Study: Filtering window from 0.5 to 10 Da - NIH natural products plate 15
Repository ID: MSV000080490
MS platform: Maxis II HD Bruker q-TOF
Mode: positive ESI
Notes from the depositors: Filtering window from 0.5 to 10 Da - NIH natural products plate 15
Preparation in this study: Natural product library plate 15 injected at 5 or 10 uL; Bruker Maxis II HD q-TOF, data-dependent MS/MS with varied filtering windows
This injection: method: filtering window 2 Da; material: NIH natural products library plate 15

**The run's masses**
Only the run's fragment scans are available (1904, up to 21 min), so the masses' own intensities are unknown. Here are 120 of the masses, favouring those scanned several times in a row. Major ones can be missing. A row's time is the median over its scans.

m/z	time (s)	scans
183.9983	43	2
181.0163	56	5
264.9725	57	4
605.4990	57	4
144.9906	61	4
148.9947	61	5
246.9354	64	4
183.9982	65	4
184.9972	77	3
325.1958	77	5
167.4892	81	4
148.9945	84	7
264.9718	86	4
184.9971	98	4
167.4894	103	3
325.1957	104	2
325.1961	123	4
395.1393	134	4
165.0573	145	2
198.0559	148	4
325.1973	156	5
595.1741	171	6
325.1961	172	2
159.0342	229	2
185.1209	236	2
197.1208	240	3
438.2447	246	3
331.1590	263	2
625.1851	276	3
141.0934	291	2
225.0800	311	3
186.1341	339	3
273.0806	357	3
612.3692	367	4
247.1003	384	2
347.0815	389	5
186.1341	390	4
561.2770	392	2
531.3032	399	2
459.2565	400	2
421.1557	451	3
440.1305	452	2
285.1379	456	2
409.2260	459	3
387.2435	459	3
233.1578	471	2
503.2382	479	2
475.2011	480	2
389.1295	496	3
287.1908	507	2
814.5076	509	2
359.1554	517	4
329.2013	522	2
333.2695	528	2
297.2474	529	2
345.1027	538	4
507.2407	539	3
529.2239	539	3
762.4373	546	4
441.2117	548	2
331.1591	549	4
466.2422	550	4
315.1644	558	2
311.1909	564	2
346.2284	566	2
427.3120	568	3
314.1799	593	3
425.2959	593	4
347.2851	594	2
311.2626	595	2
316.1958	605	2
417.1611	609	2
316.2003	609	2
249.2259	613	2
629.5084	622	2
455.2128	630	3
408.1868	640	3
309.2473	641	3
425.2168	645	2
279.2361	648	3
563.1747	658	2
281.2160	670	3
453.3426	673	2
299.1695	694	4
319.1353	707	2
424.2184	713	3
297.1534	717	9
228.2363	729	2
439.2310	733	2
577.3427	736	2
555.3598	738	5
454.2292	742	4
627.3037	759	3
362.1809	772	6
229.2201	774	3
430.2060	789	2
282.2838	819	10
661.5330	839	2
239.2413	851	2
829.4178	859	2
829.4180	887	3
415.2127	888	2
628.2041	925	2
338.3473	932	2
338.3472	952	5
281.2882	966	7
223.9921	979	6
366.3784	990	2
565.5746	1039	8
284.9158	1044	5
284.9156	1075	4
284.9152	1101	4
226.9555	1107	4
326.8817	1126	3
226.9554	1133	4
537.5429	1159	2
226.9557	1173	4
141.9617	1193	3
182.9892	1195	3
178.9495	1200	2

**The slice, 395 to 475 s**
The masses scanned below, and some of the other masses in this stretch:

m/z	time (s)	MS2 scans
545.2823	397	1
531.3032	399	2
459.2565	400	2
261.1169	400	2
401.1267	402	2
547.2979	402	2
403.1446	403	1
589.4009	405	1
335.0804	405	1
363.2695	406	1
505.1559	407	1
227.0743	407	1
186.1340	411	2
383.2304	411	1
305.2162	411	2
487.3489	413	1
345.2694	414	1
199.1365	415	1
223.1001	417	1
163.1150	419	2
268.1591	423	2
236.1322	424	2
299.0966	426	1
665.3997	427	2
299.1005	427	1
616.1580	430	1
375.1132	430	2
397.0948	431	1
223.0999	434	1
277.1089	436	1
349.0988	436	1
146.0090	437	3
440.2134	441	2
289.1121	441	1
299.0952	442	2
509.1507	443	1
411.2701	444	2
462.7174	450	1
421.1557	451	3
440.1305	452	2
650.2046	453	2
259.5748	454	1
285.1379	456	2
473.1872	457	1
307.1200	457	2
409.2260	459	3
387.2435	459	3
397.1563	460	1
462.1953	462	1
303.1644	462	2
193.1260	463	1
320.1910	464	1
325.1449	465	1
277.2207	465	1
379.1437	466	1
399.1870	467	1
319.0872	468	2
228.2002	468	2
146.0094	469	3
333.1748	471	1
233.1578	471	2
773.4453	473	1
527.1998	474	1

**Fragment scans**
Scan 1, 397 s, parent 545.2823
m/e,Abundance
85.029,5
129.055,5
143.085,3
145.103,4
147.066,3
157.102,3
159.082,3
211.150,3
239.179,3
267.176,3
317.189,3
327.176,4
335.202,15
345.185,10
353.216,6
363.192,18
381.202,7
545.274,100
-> Best ion formula, uncertain: C30H41O9+. A better scan would help confirm this. Confidence 0.79.
Fragment ions: m/z 85.029 C4H5O2+; m/z 129.055 C6H9O3+; m/z 143.085 C11H11+; m/z 147.066 C6H11O4+; m/z 157.102 C12H13+; m/z 159.082 C11H11O+; m/z 211.150 C16H19+; m/z 239.179 C18H23+; m/z 267.176 C19H23O+; m/z 317.189 C23H25O+; m/z 335.202 C23H27O2+; m/z 353.216 C16H33O8+; m/z 545.274 precursor

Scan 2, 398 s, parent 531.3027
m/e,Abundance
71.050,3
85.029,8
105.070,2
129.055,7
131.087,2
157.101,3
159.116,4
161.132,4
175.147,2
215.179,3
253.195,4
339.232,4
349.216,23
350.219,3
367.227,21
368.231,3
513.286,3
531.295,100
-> [M+H]+ of C30H42O8; probably Proscillaridin, CC1OC(OC2C=C3CCC4C(CCC5(C)C(c6ccc(=O)oc6)CCC45O)C3(C)CC2)C(O)C(O)C1O or a near isomer. Confidence 0.78. Class: Steroids and steroid derivatives.
Chance of each structure: Proscillaridin, CC1OC(OC2C=C3CCC4C(CCC5(C)C(c6ccc(=O)oc6)CCC45O)C3(C)CC2)C(O)C(O)C1O as [M+H]+ 0.49; CC1OC(OC2CCC3(C)C4CCC5(C)C(c6ccc(=O)oc6)CCC5(O)C4CCC3(O)C2)C(O)C(O)C1O as [M+H-H2O]+ 0.11; CC1OC(OC2CCC=C3CCC4C(CCC5(C)C(c6ccc(=O)oc6)CCC45O)C32C)C(O)C(O)C1O as [M+H]+ 0.10; CC1OC(OC2C=C3CCC4C(CCC5(C)C6CCC45OC=C6C=CC(=O)O)C3(C)CC2)C(O)C(O)C1O as [M+H]+ 0.06; not listed 0.24
Fragment ions: m/z 71.050 C4H7O+; m/z 85.029 C4H5O2+; m/z 105.070 C8H9+; m/z 129.055 C6H9O3+; m/z 131.087 C10H11+; m/z 157.101 C12H13+; m/z 159.116 C12H15+; m/z 161.132 C12H17+; m/z 215.179 C16H23+; m/z 253.195 C19H25+; m/z 339.232 C23H31O2+; m/z 349.216 C24H29O2+; m/z 367.227 C24H31O3+; m/z 513.286 C30H41O7+; m/z 531.295 precursor

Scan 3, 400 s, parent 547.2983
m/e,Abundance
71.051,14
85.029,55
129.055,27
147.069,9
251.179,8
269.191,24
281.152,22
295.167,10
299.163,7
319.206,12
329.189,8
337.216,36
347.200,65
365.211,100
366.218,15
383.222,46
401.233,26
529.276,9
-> Best ion formula, uncertain: C30H43O9+. A better scan would help confirm this. Confidence 0.81.
Chance of each structure for C30H42O9 [M+H]+: CC1OC(OC2CCC3(C=O)C(CCC4C3CCC3(C)C(c5ccc(=O)oc5)CCC43O)C2)C(O)C(O)C1O 0.09; CC1OC(OC2C=C3CCC4C(CC(O)C5(C)C(c6ccc(=O)oc6)CCC45O)C3(C)CC2)C(O)C(O)C1O 0.07; not listed 0.84
Fragment ions: m/z 71.051 C4H7O+; m/z 85.029 C4H5O2+; m/z 129.055 C6H9O3+; m/z 251.179 C19H23+; m/z 269.191 C19H25O+; m/z 281.152 C19H21O2+; m/z 299.163 C19H23O3+; m/z 319.206 C23H27O+; m/z 337.216 C23H29O2+; m/z 365.211 C24H29O3+; m/z 383.222 C24H31O4+; m/z 401.233 C24H33O5+

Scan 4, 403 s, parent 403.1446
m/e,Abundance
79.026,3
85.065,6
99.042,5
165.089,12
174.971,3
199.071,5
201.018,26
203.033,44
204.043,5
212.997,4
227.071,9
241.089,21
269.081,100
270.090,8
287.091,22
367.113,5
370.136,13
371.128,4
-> Losses from the precursor: C6H10O5 to 241.089. Candidate ion formulas, none certain: C19H23N4O4S+ 0.16. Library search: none.

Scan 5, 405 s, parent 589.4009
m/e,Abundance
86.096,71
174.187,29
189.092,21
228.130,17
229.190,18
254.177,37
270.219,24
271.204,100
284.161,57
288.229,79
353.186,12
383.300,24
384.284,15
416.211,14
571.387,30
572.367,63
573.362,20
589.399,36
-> Losses from the precursor: H2O to 571.387. Low-mass fragments fit 174.187 C10H24NO+, 86.096 C5H12N+. Commonly read as 86.096 (leucine or isoleucine immonium), though other structures fit. Candidate ion formulas, none certain: C32H53N4O6+ 0.14. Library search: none.

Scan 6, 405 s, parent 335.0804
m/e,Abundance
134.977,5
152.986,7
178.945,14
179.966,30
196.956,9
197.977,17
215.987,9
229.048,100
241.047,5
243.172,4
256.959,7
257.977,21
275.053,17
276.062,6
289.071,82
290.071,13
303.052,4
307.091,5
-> Best ion formula, uncertain: C16H16ClN2O4+. A better scan would help confirm this.

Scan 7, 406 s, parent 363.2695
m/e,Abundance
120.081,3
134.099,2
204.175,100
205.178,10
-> Ion C21H35N2O3+, likely [M+H]+ of C21H34N2O3; structure open. Confidence 0.99. Class: Carboxylic acids and derivatives.
Chance of each structure for C21H34N2O3 [M+H]+: CCCCCCNC(Cc1ccccc1)C(=O)NC(CC(C)C)C(=O)O (in silico) 0.12; not listed 0.88
Fragment ions: m/z 204.175 C14H22N+

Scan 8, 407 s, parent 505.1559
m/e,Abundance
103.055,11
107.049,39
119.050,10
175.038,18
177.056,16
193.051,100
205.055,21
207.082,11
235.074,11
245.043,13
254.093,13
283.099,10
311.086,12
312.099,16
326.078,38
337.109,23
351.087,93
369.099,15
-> Low-mass fragments fit 103.055 C8H7+. No formula scored well. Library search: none.

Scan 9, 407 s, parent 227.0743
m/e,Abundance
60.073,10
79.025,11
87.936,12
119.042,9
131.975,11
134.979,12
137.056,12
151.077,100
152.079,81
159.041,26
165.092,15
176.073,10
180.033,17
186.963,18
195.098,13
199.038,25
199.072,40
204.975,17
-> No formula scored well. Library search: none.

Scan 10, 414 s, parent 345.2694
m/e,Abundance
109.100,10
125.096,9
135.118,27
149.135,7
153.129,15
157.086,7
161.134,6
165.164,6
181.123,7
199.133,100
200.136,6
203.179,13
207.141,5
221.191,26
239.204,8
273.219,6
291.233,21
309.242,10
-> Low-mass fragments fit 135.118 C10H15+. No formula scored well. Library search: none.

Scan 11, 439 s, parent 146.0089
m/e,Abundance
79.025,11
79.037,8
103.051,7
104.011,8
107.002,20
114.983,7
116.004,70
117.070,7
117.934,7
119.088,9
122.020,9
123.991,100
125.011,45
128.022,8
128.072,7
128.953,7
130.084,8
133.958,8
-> No formula scored well. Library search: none.

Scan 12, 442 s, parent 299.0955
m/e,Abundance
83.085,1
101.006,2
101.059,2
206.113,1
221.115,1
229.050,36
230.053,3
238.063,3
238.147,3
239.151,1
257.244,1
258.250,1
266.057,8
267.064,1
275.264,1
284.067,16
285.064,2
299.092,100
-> Best ion formula, uncertain: C17H15O5+. Confidence 0.72.
Fragment ions: m/z 101.059 C5H9O2+; m/z 229.050 C13H9O4+; m/z 299.092 precursor

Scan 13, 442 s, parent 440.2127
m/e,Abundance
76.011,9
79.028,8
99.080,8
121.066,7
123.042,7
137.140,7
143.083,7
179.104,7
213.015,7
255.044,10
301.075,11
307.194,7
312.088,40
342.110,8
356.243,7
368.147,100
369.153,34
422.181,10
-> Low-mass fragments fit 121.066 C8H9O+. No formula scored well. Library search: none.

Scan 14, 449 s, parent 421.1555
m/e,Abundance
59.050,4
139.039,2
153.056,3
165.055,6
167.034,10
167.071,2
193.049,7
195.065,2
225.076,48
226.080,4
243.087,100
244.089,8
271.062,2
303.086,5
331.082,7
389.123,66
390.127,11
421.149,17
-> Tentatively COC(=O)c1cc(OC)cc(OC)c1C(=O)c1coc(CC(C)OC)c(OC)c1=O (C21H24O9, [M+H]+). A better scan would help confirm this. Confidence 0.63.
Chance of each structure for C21H24O9 [M+H]+: COC(=O)c1cc(OC)cc(OC)c1C(=O)c1coc(CC(C)OC)c(OC)c1=O 0.63; not listed 0.37
Fragment ions: m/z 165.055 C9H9O3+; m/z 167.034 C8H7O4+; m/z 193.049 C10H9O4+; m/z 225.076 C11H13O5+; m/z 243.087 C11H15O6+; m/z 303.086 C16H15O6+; m/z 331.082 C17H15O7+; m/z 389.123 C20H21O8+; m/z 421.149 precursor

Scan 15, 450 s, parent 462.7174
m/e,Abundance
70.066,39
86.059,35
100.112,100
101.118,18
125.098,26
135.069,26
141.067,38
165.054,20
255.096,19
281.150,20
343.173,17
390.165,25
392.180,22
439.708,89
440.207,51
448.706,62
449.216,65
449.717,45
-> Low-mass fragments fit 100.112 C6H14N+, 86.059 C4H8NO+, 70.066 C4H8N+. Commonly read as 70.066 (proline immonium), though other structures fit. No formula scored well. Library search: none.

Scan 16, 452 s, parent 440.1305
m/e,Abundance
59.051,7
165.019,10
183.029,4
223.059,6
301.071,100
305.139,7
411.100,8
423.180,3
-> Candidate ion formulas, none certain: C22H22N3O5S+ 0.19. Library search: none.

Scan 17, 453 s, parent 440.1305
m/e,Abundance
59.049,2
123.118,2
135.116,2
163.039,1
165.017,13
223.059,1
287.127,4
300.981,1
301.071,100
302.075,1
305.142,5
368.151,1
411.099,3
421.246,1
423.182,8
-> Candidate ion formulas, none certain: C22H22N3O5S+ 0.19; C16H23N3NaO10+ 0.17. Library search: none.

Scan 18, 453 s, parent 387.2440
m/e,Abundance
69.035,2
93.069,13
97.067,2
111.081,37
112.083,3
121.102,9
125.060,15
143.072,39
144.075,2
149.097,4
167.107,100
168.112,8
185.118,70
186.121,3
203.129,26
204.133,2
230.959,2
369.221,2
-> Likely CC(O)CC1CCC(C(C)C(=O)OC(C)CC2CCC(C(C)C(=O)O)O2)O1 (C20H34O7, [M+H]+). Confidence 0.76. Class: Carboxylic acids and derivatives.
Chance of each structure for C20H34O7 [M+H]+: CC(O)CC1CCC(C(C)C(=O)OC(C)CC2CCC(C(C)C(=O)O)O2)O1 0.76; not listed 0.24
Fragment ions: m/z 93.069 C7H9+; m/z 111.081 C7H11O+; m/z 121.102 C9H13+; m/z 125.060 C7H9O2+; m/z 143.072 C7H11O3+ (*C1CCC(C(C)C(=O)O)O1); m/z 149.097 C10H13O+; m/z 167.107 C10H15O2+; m/z 185.118 C10H17O3+; m/z 203.129 C10H19O4+

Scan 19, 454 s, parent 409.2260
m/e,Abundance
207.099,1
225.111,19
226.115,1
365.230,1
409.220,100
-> Comes out with scan 18, and the two masses fit one molecule, C20H34O7, as [M+H]+ there and [M+Na]+ here. [M+Na]+ of C20H34O7; probably CC(O)CC1CCC(C(C)C(=O)OC(C)CC2CCC(C(C)C(=O)O)O2)O1 or a near isomer. Confidence 0.71. Class: Carboxylic acids and derivatives.
Chance of each structure for C20H34O7 [M+Na]+: CC(O)CC1CCC(C(C)C(=O)OC(C)CC2CCC(C(C)C(=O)O)O2)O1 0.43; not listed 0.57
Fragment ions: m/z 207.099 C10H16NaO3+; m/z 365.230 C19H34NaO5+; m/z 409.220 precursor

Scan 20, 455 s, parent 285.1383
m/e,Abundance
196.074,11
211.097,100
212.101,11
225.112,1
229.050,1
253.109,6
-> Reads as calcium adduct ion (CaC13H25O4+). A better scan would help confirm this. Confidence 0.74.

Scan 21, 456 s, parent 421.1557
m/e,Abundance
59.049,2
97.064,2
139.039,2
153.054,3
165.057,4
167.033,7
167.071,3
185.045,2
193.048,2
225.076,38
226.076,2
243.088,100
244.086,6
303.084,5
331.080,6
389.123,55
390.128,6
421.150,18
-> Likely COC(=O)c1cc(OC)cc(OC)c1C(=O)c1coc(CC(C)OC)c(OC)c1=O (C21H24O9, [M+H]+). Confidence 0.89.
Chance of each structure for C21H24O9 [M+H]+: COC(=O)c1cc(OC)cc(OC)c1C(=O)c1coc(CC(C)OC)c(OC)c1=O 0.89; not listed 0.11
Fragment ions: m/z 167.033 C8H7O4+; m/z 225.076 C11H13O5+; m/z 243.088 C11H15O6+; m/z 331.080 C17H15O7+; m/z 389.123 C20H21O8+; m/z 421.150 precursor

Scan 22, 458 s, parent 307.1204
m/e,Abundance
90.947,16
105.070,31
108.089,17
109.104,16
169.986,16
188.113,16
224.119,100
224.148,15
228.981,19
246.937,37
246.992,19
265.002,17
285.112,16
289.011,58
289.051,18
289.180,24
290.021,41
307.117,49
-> Low-mass fragments fit 105.070 C8H9+. No formula scored well. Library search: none.

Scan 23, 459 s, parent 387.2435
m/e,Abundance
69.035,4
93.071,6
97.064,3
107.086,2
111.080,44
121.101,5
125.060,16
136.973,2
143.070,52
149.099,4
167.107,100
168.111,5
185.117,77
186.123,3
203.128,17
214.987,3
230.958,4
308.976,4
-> Likely CC(O)CC1CCC(C(C)C(=O)OC(C)CC2CCC(C(C)C(=O)O)O2)O1 (C20H34O7, [M+H]+). Confidence 0.76. Class: Carboxylic acids and derivatives.
Chance of each structure for C20H34O7 [M+H]+: CC(O)CC1CCC(C(C)C(=O)OC(C)CC2CCC(C(C)C(=O)O)O2)O1 0.76; not listed 0.24
Fragment ions: m/z 93.071 C7H9+; m/z 111.080 C7H11O+; m/z 121.101 C9H13+; m/z 125.060 C7H9O2+; m/z 143.070 C7H11O3+ (*C1CCC(C(C)C(=O)O)O1); m/z 167.107 C10H15O2+; m/z 185.117 C10H17O3+; m/z 203.128 C10H19O4+

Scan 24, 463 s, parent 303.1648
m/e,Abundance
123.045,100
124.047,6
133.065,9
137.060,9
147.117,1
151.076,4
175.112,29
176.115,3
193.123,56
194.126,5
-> Candidate ion formulas, none certain: C15H27O4S+ 0.28. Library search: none.

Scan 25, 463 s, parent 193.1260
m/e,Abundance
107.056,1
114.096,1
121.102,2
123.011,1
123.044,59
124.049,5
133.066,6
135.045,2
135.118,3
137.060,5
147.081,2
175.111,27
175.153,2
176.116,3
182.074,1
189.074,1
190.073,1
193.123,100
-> Ion C12H17O2+, likely [M+H]+ of C12H16O2; structure open. Confidence 0.82.
Fragment ions: m/z 123.044 C7H7O2+; m/z 133.066 C9H9O+; m/z 135.118 C10H15+; m/z 137.060 C8H9O2+; m/z 147.081 C10H11O+; m/z 175.111 C12H15O+; m/z 193.123 precursor

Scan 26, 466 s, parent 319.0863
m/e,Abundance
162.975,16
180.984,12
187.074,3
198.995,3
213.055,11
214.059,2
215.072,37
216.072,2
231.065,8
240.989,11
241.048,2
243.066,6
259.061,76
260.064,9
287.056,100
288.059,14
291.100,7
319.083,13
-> Best ion formula, uncertain: C16H15O7+. Confidence 0.80.
Fragment ions: m/z 213.055 C13H9O3+; m/z 215.072 C13H11O3+; m/z 231.065 C13H11O4+; m/z 243.066 C14H11O4+; m/z 259.061 C14H11O5+; m/z 287.056 C15H11O6+; m/z 319.083 precursor

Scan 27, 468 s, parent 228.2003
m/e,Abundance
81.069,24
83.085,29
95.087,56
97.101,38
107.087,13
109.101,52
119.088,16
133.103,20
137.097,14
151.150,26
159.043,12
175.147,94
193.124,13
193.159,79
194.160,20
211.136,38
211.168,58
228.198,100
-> No formula scored well. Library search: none.

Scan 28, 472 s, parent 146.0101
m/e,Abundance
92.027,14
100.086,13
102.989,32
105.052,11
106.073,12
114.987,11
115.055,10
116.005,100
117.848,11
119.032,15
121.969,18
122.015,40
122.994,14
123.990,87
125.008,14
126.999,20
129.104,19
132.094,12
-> No formula scored well. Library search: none.

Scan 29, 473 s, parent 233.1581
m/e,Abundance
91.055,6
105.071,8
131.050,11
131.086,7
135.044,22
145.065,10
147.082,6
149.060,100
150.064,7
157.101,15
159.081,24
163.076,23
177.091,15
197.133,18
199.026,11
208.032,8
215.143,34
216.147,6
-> No formula scored well. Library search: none.

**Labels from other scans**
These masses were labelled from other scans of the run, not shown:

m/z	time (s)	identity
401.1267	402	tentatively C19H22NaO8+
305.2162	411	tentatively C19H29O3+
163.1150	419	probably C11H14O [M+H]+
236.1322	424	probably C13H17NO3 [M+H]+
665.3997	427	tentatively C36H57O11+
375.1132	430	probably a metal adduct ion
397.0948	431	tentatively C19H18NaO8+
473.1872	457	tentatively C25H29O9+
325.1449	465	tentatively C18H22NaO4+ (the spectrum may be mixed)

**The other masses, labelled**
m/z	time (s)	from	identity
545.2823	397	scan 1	tentatively C30H41O9+
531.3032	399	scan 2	likely Proscillaridin or an isomer, C30H42O8 [M+H]+
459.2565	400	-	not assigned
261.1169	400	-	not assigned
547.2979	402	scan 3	tentatively C30H43O9+
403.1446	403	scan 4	not assigned
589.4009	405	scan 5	not assigned
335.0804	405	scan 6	tentatively C16H16ClN2O4+
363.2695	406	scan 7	probably C21H34N2O3 [M+H]+
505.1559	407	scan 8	not assigned
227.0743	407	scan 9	not assigned
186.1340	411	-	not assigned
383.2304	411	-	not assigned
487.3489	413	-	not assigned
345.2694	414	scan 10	not assigned
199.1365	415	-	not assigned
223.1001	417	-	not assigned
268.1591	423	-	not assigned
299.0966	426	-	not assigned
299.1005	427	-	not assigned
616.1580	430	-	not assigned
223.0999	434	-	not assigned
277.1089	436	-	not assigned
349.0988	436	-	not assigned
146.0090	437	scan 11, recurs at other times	not assigned (perhaps background, or a peak's tail)
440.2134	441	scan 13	not assigned
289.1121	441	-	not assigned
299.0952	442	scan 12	tentatively C17H15O5+
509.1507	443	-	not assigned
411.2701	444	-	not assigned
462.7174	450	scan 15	not assigned
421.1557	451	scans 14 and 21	likely COC(=O)c1cc(OC)cc(OC)c1C(=O)c1coc(CC(C)OC)c(OC)c1=O, C21H24O9 [M+H]+
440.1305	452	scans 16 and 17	not assigned
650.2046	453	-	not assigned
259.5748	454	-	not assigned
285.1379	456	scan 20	probably a calcium adduct ion
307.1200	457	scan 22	not assigned
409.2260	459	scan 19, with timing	probably [M+Na]+ of the molecule that gives 387.2435 (C20H34O7)
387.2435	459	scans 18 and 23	likely CC(O)CC1CCC(C(C)C(=O)OC(C)CC2CCC(C(C)C(=O)O)O2)O1, C20H34O7 [M+H]+
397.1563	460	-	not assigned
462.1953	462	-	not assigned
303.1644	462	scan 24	not assigned
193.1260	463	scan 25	probably C12H16O2 [M+H]+
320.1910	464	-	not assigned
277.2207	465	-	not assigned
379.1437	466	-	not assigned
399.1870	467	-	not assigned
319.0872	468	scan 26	tentatively C16H15O7+
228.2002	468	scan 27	not assigned
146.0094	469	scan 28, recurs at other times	not assigned (perhaps background, or a peak's tail)
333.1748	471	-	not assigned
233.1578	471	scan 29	not assigned
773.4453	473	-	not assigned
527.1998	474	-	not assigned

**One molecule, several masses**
- At 459 s, 2 masses probably come from one molecule, likely CC(O)CC1CCC(C(C)C(=O)OC(C)CC2CCC(C(C)C(=O)O)O2)O1 (C20H34O7): 387.2435 [M+H]+ and 409.2260 [M+Na]+.